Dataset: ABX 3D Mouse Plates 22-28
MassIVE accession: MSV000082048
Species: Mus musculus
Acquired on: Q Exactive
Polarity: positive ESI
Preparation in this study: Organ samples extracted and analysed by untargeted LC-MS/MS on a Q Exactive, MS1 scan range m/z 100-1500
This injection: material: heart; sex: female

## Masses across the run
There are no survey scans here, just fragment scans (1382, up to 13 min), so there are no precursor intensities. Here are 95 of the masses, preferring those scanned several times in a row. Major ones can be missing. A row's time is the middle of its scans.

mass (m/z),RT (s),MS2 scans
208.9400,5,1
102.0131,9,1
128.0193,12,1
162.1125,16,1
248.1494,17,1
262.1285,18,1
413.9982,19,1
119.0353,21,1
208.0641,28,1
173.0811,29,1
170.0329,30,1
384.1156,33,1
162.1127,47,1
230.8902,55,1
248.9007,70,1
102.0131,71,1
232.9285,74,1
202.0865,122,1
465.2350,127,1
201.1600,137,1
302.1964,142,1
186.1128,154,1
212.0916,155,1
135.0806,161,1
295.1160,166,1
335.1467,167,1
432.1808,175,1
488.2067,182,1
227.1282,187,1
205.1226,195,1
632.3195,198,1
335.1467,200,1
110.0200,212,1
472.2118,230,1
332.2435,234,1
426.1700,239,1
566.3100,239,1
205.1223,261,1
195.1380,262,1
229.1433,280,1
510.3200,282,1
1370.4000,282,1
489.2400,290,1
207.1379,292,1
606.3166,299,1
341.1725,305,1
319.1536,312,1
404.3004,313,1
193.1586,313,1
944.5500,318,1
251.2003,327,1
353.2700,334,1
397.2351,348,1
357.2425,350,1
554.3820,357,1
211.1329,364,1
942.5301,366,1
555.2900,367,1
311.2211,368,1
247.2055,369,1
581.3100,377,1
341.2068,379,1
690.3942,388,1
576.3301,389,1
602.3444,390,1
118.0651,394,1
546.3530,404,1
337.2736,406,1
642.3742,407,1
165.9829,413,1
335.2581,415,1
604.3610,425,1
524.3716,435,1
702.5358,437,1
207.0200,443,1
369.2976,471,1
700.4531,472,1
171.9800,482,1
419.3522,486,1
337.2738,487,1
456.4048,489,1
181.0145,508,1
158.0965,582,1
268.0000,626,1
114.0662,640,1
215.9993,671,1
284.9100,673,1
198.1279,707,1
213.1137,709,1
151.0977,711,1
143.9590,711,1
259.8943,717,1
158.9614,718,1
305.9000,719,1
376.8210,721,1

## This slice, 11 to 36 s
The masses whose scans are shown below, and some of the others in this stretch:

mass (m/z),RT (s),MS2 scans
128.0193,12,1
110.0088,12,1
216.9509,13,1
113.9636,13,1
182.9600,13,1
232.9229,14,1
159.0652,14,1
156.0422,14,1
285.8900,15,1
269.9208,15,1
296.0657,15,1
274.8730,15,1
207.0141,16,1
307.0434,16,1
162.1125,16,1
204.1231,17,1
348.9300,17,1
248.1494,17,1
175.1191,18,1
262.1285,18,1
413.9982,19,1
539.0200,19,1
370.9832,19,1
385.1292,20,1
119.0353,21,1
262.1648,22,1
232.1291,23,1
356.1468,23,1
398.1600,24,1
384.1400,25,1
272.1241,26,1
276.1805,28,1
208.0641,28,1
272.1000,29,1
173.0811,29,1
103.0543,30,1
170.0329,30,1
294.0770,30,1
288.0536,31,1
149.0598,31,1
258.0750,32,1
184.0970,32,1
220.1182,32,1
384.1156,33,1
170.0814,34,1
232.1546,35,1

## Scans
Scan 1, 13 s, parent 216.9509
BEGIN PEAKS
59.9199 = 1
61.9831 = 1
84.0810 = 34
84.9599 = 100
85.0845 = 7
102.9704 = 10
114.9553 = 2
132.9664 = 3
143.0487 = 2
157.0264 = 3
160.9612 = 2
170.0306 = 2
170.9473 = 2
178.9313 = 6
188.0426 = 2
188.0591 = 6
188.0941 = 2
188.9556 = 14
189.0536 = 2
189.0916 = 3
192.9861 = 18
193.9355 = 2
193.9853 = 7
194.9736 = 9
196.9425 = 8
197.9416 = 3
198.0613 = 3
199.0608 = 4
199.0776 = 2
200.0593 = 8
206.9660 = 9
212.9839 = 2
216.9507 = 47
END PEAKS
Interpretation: Reads as inorganic or metal-containing ion. (p = 0.80)

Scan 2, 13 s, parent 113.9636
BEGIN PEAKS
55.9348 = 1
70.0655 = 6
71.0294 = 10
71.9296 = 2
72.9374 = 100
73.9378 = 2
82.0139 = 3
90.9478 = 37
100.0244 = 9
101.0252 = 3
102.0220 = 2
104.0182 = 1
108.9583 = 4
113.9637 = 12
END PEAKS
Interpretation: Likely iron adduct ion: FeC2H4NO+. (p = 0.97)

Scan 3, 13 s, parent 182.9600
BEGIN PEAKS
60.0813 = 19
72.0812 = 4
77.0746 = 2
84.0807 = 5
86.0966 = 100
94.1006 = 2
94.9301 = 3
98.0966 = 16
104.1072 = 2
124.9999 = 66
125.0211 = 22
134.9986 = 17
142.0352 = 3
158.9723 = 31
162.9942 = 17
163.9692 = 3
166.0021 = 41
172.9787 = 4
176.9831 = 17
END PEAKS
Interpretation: Reads as inorganic or metal-containing ion. This scan alone may not settle the call. (p = 0.78)

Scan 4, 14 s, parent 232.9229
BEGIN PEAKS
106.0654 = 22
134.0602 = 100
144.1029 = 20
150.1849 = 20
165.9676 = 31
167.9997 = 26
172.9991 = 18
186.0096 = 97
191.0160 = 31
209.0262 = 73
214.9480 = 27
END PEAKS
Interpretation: Reads as inorganic or metal-containing ion. This scan alone may not settle the call. (p = 0.78)

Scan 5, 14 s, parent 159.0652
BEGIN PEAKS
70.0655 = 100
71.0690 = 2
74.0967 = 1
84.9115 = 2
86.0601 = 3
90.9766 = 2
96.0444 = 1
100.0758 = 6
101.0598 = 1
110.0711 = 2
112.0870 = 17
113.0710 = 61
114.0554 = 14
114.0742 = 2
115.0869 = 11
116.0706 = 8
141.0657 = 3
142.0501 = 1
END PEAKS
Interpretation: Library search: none. Formula: undetermined. By mass alone: 114.0554 C5H8NO2+, 113.0710 C5H9N2O+.

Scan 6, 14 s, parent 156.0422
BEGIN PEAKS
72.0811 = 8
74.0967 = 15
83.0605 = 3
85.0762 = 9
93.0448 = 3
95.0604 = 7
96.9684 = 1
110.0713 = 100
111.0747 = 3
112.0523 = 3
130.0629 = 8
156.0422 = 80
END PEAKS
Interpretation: Reads as inorganic or metal-containing ion. This scan alone may not settle the call. (p = 0.78)

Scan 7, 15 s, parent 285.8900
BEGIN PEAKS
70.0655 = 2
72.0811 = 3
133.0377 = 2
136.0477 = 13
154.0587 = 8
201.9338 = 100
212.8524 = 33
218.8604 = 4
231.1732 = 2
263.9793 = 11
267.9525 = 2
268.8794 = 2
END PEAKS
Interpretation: Reads as inorganic or metal-containing ion. (p = 0.80)

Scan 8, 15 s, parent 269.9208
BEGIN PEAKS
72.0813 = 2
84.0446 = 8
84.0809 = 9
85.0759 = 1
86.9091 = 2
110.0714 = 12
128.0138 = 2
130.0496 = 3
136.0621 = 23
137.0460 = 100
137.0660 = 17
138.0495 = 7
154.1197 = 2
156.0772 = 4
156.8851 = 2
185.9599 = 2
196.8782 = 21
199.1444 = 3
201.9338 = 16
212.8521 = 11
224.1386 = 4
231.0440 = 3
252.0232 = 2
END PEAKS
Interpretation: Reads as inorganic or metal-containing ion. This scan alone may not settle the call. (p = 0.78)

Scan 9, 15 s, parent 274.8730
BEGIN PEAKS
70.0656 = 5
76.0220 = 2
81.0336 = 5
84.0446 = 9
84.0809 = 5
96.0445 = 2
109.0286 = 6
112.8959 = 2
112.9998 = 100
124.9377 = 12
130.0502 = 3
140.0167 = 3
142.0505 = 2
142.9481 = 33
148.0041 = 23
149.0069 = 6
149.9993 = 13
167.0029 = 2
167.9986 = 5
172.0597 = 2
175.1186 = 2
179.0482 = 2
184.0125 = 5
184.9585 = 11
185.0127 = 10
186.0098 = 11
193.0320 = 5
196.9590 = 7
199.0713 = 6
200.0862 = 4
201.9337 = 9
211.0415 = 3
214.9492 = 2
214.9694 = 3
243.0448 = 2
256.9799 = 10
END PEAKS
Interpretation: Reads as inorganic or metal-containing ion. This scan alone may not settle the call. (p = 0.78)

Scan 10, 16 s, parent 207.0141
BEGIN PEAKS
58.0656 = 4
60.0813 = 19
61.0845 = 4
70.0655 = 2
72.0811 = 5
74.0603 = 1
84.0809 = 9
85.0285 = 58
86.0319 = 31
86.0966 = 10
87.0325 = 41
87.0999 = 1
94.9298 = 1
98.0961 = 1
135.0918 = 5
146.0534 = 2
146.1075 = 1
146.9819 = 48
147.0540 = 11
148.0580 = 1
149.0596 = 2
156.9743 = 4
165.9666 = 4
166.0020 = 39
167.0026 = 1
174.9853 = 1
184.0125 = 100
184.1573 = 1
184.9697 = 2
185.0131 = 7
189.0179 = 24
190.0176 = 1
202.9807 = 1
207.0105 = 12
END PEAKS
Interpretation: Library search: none. Formula: undetermined.

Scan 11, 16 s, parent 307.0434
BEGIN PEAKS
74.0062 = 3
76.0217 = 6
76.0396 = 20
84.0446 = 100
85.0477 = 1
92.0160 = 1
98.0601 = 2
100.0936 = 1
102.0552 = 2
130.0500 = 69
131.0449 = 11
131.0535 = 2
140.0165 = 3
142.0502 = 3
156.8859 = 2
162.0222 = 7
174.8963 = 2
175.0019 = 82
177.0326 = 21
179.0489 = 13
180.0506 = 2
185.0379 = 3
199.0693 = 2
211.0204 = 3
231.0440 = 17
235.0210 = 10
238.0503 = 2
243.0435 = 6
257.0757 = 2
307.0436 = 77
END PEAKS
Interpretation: Ion formula probably C10H12KN4O5+. This ion alone may not settle the call. (p = 0.57).
Peaks: 76.0396 C2H6NO2+; 84.0446 C4H6NO+; 130.0500 C5H8NO3+ loss of C5H4KN3O2; 131.0449 C4H7N2O3+ loss of C6H5KN2O2; 175.0019 C5H4KN4O+ loss of C5H8O4; 307.0436 C10H12KN4O5+ (precursor)

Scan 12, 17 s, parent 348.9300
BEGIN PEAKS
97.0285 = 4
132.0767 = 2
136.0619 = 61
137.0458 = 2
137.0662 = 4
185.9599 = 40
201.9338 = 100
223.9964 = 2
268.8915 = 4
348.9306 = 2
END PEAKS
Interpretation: Reads as inorganic or metal-containing ion. (p = 0.80)

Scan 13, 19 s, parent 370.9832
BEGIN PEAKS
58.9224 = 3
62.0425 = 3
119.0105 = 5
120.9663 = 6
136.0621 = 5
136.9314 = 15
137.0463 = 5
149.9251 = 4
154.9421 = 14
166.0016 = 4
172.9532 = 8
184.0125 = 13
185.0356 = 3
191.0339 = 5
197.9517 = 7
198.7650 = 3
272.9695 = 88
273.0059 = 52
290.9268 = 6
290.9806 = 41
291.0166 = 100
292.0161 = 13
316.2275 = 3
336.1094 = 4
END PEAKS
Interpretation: Reads as inorganic or metal-containing ion. (p = 0.80)

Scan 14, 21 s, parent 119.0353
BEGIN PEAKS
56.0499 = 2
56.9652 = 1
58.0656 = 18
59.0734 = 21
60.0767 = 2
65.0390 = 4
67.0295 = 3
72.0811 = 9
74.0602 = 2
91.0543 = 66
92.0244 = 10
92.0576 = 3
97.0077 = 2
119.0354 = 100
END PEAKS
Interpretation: The ion is C5H3N4+. This ion alone may not settle the call.

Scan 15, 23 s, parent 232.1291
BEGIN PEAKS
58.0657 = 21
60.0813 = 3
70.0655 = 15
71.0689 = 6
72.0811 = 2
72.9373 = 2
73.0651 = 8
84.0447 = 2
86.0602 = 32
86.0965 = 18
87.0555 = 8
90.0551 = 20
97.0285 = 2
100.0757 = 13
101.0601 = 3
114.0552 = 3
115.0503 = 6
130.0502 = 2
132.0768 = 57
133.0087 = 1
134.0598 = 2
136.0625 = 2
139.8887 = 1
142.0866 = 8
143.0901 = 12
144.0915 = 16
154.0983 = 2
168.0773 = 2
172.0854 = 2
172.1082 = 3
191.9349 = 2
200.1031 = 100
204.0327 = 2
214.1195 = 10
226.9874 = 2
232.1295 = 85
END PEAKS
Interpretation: Likely formula C9H17N3O4 ([M+H]+, ion C9H18N3O4+). (p = 0.82). Likely class: Carboxylic acids and derivatives.
Peaks: 58.0657 C3H8N+ loss of C6H10N2O4; 70.0655 C4H8N+ loss of C5H10N2O4; 73.0651 C4H9O+ loss of C5H9N3O3; 86.0602 C4H8NO+ loss of C5H10N2O3; 86.0965 C5H12N+ loss of C4H6N2O4; 87.0555 C3H7N2O+ loss of C6H11NO3; 90.0551 C3H8NO2+ loss of C6H10N2O2; 100.0757 C5H10NO+ loss of C4H8N2O3; 115.0503 C4H7N2O2+ loss of C5H11NO2; 132.0768 C4H10N3O2+ loss of C5H8O2; 142.0866 C7H12NO2+ loss of C2H6N2O2; 200.1031 C8H14N3O3+ loss of CH4O; 214.1195 C9H16N3O3+ loss of H2O; 232.1295 C9H18N3O4+ (precursor)

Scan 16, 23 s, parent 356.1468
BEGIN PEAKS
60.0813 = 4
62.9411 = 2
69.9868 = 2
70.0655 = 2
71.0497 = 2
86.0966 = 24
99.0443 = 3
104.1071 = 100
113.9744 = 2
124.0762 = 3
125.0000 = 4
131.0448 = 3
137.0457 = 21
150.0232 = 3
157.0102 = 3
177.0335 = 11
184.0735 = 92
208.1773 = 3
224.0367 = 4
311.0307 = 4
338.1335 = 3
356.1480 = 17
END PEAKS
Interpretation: A weak lead: LPC 5:1;O, C13H26NO8P, [M+H]+. (p = 0.87).
Peaks: 60.0813 C3H10N+; 86.0966 C5H12N+; 104.1071 C5H14NO+; 125.0000 C2H6O4P+; 184.0735 C5H15NO4P+ loss of C8H12O4; 356.1480 C13H27NO8P+ (precursor)

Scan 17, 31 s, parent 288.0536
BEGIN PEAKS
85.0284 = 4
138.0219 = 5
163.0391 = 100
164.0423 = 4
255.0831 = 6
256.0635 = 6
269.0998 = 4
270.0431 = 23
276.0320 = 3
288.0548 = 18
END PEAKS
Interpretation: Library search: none. Tentative formulas, best first: C11H14NO6S+ 0.70; C13H11N3O3P+ 0.09. If right, neutral C11H13NO6S, [M+H]+. If C11H14NO6S+: assigned ions: 270.0431 C11H12NO5S+, 163.0391 C9H7O3+, 138.0219 C3H8NO3S+, 85.0284 C4H5O2+. Mass differences fit H2O to 270.0431.

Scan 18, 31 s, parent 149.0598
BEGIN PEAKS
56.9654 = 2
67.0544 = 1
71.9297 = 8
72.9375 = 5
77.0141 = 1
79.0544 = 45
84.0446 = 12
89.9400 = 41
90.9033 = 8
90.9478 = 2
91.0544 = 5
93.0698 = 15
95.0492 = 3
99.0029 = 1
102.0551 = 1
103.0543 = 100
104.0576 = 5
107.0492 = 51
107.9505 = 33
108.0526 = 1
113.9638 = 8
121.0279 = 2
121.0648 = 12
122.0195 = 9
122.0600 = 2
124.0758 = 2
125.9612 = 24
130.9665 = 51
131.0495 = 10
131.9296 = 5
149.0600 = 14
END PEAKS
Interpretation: Likely formula C9H8O2 ([M+H]+, ion C9H9O2+). (p = 0.87).
Peaks: 79.0544 C6H7+ loss of C3H2O2; 91.0544 C7H7+ loss of C2H2O2; 93.0698 C7H9+ loss of C2O2; 103.0543 C8H7+ loss of CH2O2; 107.0492 C7H7O+ loss of C2H2O; 121.0648 C8H9O+ loss of CO; 131.0495 C9H7O+ loss of H2O; 149.0600 C9H9O2+ (precursor)

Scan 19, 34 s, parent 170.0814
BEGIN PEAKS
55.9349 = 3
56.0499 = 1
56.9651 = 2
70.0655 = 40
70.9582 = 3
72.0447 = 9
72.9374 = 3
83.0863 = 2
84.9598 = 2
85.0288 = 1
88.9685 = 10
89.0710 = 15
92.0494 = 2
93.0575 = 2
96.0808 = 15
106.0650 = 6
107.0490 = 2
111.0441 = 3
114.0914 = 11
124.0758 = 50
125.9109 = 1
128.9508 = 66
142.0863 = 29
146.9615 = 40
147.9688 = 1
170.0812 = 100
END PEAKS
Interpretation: Ion formula probably C8H12NO3+. (p = 0.71).
Peaks: 70.0655 C4H8N+ loss of C4H4O3; 72.0447 C3H6NO+ loss of C5H6O2; 96.0808 C6H10N+ loss of C2H2O3; 106.0650 C7H8N+ loss of CH2O2 + H2O; 111.0441 C6H7O2+ loss of C2H5NO; 114.0914 C6H12NO+ loss of C2O2; 124.0758 C7H10NO+ loss of CH2O2; 142.0863 C7H12NO2+ loss of CO; 170.0812 C8H12NO3+ (precursor)

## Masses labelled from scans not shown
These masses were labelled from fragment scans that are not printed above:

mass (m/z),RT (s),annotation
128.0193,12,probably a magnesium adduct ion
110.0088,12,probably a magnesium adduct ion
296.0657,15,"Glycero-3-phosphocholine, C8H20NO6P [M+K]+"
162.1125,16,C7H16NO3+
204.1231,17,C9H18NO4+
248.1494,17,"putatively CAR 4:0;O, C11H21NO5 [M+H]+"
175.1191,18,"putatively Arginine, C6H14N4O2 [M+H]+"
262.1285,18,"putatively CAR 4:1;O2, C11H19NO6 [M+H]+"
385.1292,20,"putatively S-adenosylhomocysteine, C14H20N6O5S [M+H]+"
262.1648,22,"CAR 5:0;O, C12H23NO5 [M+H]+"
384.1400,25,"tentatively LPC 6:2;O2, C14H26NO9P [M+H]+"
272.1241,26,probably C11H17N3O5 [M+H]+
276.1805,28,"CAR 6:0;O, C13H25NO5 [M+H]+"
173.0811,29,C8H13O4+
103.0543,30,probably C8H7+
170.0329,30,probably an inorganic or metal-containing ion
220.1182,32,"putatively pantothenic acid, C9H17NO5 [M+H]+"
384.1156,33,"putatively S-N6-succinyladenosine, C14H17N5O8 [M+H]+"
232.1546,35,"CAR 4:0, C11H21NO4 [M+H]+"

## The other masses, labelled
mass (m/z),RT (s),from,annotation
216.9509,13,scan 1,probably an inorganic or metal-containing ion
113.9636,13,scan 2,probably an iron adduct ion
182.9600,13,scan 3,probably an inorganic or metal-containing ion
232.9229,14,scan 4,probably an inorganic or metal-containing ion
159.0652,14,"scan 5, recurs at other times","unknown (perhaps background, or a peak's tail)"
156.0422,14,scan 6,probably an inorganic or metal-containing ion
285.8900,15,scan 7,probably an inorganic or metal-containing ion
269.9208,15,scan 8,probably an inorganic or metal-containing ion
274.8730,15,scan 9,probably an inorganic or metal-containing ion
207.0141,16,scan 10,unknown
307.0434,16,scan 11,tentatively C10H12KN4O5+
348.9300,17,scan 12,probably an inorganic or metal-containing ion
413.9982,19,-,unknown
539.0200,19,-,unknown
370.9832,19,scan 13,probably an inorganic or metal-containing ion
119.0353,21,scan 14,probably C5H3N4+
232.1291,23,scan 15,probably C9H17N3O4 [M+H]+
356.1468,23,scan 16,"tentatively LPC 5:1;O, C13H26NO8P [M+H]+"
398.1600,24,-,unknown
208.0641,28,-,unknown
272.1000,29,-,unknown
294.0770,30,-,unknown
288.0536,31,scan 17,unknown
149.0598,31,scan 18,probably C9H8O2 [M+H]+
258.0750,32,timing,probably [M+K]+ of the molecule that gives 220.1182 (putatively pantothenic acid)
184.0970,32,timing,probably [M+H-2H2O]+ of the molecule that gives 220.1182 (putatively pantothenic acid)
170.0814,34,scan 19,tentatively C8H12NO3+

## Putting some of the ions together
- At 32 s, 3 masses probably come from one molecule, putatively pantothenic acid (C9H17NO5): 220.1182 [M+H]+, 258.0750 [M+K]+ and 184.0970 [M+H-2H2O]+.